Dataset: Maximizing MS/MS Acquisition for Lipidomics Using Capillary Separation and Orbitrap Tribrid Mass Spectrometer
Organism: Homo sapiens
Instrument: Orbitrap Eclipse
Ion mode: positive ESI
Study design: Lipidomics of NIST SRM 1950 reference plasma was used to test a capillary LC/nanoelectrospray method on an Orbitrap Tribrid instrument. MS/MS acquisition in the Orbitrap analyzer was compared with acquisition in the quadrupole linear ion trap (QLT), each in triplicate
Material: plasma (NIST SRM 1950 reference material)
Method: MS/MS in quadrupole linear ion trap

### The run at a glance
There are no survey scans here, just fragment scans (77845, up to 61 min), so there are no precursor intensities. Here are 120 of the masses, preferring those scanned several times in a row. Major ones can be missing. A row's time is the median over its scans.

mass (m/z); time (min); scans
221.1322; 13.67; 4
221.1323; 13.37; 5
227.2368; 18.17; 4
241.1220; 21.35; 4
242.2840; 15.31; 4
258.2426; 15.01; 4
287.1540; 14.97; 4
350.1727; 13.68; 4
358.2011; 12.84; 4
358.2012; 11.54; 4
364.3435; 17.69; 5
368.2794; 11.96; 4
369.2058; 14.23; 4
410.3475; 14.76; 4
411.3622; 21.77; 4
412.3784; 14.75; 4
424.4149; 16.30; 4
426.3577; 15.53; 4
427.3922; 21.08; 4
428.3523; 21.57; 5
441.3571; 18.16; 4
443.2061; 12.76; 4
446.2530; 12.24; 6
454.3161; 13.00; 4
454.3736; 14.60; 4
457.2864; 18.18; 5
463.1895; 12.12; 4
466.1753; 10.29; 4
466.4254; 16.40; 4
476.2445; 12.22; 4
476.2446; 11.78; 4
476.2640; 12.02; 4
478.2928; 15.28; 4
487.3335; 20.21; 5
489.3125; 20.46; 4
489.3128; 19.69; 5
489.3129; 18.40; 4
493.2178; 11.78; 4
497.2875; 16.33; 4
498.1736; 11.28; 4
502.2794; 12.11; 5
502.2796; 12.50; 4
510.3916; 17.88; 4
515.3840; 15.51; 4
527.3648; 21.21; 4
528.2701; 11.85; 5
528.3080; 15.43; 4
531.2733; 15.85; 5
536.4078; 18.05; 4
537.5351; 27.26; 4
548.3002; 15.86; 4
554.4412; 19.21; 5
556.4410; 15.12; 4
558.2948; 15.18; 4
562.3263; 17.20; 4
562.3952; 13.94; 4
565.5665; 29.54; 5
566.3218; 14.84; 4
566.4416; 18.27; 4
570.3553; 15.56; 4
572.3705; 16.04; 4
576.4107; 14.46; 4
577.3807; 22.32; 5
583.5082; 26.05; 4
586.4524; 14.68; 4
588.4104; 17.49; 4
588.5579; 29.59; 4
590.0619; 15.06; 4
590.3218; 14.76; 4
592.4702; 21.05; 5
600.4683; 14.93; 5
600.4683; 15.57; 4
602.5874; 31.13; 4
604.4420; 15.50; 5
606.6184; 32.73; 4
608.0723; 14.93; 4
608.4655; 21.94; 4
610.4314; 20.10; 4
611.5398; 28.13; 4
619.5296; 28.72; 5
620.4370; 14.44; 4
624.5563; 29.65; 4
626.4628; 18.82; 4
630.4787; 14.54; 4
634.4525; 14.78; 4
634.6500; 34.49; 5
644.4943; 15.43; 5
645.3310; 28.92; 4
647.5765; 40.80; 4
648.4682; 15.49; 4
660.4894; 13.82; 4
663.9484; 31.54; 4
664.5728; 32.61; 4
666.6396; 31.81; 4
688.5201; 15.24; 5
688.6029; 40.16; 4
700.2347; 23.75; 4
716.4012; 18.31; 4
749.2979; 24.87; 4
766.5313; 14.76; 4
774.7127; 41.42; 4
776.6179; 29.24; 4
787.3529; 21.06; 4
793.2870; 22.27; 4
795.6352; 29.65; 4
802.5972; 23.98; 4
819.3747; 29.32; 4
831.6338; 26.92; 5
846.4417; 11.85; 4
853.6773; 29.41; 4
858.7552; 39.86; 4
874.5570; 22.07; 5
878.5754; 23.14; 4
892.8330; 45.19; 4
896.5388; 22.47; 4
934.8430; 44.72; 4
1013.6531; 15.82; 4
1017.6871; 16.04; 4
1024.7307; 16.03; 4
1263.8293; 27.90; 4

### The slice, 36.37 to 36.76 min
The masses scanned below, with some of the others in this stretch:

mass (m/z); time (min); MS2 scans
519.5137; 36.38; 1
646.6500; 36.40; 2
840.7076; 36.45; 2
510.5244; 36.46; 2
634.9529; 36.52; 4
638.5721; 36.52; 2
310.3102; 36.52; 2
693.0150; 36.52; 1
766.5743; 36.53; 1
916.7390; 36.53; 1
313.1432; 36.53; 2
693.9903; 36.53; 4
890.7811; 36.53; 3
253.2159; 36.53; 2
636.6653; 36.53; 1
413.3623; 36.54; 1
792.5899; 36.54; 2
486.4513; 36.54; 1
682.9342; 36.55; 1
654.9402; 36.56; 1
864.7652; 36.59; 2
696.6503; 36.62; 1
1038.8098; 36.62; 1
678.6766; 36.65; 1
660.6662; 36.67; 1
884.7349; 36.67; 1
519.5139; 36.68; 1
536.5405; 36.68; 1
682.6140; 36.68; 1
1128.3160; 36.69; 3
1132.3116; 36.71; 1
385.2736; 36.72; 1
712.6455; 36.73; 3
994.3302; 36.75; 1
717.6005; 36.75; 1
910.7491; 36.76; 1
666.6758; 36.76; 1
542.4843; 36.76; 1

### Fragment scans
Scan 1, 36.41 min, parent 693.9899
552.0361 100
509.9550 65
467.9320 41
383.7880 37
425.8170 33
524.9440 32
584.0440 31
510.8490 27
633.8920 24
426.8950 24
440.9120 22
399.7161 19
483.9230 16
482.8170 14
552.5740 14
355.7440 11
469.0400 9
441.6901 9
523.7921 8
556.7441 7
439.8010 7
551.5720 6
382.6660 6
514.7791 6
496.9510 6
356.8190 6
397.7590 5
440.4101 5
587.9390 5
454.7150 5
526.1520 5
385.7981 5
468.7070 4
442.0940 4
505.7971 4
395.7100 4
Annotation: Reads as inorganic or metal-containing ion. (p = 0.65)

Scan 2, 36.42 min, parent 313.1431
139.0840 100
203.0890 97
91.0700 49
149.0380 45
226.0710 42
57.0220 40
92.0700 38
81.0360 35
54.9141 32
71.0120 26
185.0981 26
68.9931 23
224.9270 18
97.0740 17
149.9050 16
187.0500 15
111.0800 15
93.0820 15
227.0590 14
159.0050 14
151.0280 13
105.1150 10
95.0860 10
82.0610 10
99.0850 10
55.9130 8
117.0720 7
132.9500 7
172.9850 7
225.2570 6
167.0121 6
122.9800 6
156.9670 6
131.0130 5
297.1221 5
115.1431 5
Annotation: No annotation.

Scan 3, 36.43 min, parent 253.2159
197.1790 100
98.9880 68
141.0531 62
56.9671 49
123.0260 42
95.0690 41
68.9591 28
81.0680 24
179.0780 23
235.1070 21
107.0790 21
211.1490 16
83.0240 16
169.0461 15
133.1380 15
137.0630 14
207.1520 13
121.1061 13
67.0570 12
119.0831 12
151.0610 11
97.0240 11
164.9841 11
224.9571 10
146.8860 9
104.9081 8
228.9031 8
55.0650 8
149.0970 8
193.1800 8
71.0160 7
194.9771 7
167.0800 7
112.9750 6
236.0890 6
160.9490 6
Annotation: No confident match or formula.

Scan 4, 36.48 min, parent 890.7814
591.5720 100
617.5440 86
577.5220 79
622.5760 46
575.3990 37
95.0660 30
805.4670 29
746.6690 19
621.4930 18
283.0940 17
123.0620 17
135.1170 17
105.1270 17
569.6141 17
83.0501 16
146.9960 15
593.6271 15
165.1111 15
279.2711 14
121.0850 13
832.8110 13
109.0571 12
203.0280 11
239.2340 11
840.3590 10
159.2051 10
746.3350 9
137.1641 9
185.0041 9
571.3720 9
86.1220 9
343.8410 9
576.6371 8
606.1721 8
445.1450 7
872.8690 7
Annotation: Not annotated.

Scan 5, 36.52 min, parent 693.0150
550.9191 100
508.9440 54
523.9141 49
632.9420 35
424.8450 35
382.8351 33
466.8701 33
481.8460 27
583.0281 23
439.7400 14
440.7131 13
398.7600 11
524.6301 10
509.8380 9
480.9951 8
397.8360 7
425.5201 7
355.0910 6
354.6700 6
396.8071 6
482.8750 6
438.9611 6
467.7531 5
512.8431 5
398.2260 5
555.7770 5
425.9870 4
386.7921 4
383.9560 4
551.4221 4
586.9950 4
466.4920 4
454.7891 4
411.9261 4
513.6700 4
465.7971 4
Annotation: Reads as inorganic or metal-containing ion. (p = 0.65)

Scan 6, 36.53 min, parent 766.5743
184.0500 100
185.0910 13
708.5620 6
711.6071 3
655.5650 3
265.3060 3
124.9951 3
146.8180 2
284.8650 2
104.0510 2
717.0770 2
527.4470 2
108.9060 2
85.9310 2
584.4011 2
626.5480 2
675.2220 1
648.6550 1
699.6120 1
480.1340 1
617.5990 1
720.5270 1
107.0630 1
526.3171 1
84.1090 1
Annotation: Best ion formula, uncertain: C44H81NO7P+.

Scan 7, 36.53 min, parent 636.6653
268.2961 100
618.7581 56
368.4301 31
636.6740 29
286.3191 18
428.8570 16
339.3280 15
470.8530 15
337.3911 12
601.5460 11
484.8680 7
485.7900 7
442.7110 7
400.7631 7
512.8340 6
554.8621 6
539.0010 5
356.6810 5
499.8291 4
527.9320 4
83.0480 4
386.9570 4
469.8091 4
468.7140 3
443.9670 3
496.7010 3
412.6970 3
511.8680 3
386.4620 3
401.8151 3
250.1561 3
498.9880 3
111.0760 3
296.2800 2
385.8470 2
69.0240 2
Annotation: The ion is C42H86NO2+. This scan alone may not settle the call. Much of the strong signal is not assigned to this ion.

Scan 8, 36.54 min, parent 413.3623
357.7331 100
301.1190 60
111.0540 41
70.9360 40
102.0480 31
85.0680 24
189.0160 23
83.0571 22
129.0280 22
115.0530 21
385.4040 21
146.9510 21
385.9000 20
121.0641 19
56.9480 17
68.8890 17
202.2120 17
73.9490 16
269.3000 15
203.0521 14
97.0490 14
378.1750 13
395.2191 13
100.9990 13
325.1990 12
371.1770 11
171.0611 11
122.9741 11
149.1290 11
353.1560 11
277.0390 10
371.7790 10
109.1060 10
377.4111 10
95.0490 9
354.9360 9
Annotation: No confident match or formula.

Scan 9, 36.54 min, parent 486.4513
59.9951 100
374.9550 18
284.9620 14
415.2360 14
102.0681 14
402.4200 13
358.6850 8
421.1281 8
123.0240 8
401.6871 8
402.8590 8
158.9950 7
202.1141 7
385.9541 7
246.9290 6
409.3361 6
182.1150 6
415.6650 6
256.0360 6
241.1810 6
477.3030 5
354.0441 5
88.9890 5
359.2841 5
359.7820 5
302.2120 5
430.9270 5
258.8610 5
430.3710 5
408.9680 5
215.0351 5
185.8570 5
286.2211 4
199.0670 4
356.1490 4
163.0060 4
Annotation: Best ion formula, uncertain: C29H60NO4+. Much of the strong signal is not assigned to this ion.

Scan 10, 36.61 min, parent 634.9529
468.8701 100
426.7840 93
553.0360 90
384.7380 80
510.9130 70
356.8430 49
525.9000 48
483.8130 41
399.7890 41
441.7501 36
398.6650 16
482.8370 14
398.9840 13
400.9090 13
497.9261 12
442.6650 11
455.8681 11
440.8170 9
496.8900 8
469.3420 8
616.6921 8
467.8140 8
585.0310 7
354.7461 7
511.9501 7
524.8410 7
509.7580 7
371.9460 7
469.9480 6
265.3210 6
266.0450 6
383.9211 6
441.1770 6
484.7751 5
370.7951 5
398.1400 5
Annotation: Reads as inorganic or metal-containing ion. (p = 0.65)

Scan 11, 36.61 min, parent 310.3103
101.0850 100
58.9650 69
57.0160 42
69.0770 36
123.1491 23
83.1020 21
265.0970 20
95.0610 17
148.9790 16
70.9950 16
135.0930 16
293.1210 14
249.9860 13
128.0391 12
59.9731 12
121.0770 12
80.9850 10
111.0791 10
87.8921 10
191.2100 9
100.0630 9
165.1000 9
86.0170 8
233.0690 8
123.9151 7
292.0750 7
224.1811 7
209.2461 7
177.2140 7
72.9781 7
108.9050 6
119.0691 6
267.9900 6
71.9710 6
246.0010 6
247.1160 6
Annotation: Best ion formula, uncertain: C20H40NO+. Much of the strong signal is not assigned to this ion.

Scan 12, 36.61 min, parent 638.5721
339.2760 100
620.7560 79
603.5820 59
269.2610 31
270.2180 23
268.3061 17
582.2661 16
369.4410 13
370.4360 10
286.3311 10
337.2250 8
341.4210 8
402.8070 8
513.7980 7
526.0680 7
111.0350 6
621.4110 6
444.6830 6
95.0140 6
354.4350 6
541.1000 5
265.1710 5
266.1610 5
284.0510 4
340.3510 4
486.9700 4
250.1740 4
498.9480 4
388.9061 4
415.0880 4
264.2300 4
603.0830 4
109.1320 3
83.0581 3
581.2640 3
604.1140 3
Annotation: Best ion formula, uncertain: C39H76NO5+. This scan alone may not settle the call. Much of the strong signal is not assigned to this ion.

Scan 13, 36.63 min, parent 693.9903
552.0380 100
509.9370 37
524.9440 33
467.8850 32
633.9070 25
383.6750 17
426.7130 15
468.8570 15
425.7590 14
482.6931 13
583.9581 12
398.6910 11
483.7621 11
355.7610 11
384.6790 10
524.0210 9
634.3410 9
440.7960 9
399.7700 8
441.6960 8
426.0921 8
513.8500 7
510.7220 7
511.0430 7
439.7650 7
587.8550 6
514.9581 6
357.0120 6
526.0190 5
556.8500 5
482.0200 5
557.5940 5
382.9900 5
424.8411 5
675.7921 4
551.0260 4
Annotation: Reads as inorganic or metal-containing ion. (p = 0.65)

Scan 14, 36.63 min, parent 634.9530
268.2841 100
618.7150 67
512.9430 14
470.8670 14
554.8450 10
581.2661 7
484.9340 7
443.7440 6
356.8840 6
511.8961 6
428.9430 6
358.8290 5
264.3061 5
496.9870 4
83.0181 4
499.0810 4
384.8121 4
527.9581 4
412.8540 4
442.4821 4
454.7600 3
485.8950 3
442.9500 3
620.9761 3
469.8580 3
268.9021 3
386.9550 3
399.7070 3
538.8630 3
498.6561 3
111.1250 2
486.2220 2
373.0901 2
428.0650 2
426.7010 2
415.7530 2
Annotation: Reads as inorganic or metal-containing ion. (p = 0.65)

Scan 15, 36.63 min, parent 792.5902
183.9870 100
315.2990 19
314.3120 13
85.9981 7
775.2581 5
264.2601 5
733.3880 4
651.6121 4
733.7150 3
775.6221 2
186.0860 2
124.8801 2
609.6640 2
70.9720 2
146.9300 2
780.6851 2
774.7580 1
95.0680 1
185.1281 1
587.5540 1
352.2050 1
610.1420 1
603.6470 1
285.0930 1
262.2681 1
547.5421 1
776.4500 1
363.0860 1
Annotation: Best ion formula, uncertain: C46H83NO7P+.

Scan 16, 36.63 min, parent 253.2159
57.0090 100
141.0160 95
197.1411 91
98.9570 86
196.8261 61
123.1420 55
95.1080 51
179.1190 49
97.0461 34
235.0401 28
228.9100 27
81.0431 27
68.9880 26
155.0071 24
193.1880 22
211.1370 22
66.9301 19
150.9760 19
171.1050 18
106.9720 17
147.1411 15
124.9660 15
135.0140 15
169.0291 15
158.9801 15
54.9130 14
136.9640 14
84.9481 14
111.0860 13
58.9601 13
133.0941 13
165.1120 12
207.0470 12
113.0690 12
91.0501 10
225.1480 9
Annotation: Not annotated.

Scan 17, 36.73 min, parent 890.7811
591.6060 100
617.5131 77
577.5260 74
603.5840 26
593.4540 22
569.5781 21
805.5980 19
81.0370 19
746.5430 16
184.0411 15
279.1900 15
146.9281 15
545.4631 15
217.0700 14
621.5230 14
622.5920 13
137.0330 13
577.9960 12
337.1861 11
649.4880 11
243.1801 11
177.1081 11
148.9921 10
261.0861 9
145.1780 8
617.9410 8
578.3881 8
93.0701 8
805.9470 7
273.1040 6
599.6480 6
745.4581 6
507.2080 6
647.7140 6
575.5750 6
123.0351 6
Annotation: Best ion formula, uncertain: C55H104NO7+.

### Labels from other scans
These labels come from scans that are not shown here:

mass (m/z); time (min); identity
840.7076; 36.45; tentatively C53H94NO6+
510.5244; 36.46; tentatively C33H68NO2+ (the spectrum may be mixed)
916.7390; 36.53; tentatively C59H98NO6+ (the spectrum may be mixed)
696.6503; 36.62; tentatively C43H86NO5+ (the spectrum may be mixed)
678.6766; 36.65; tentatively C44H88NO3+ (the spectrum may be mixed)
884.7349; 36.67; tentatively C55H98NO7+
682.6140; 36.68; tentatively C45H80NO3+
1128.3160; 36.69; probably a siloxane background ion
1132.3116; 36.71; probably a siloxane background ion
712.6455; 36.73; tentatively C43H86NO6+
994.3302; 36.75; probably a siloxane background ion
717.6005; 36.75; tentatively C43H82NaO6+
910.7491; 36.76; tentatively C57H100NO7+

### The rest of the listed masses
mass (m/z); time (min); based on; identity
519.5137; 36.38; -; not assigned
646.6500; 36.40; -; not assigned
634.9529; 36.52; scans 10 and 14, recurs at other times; probably an inorganic or metal-containing ion (perhaps background, or a peak's tail)
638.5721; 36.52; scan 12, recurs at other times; tentatively C39H76NO5+ (the spectrum may be mixed) (perhaps background, or a peak's tail)
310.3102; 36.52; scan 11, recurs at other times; tentatively C20H40NO+ (the spectrum may be mixed) (perhaps background, or a peak's tail)
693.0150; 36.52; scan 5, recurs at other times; probably an inorganic or metal-containing ion (perhaps background, or a peak's tail)
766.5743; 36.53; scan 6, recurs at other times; tentatively C44H81NO7P+ (perhaps background, or a peak's tail)
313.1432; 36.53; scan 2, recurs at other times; not assigned (perhaps background, or a peak's tail)
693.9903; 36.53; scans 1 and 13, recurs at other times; probably an inorganic or metal-containing ion (perhaps background, or a peak's tail)
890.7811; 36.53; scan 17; tentatively C55H104NO7+
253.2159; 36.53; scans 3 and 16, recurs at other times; not assigned (perhaps background, or a peak's tail)
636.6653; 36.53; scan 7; probably C42H86NO2+ (the spectrum may be mixed)
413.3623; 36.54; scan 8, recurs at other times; not assigned (perhaps background, or a peak's tail)
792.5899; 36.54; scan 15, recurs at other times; tentatively C46H83NO7P+ (perhaps background, or a peak's tail)
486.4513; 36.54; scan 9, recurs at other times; tentatively C29H60NO4+ (the spectrum may be mixed) (perhaps background, or a peak's tail)
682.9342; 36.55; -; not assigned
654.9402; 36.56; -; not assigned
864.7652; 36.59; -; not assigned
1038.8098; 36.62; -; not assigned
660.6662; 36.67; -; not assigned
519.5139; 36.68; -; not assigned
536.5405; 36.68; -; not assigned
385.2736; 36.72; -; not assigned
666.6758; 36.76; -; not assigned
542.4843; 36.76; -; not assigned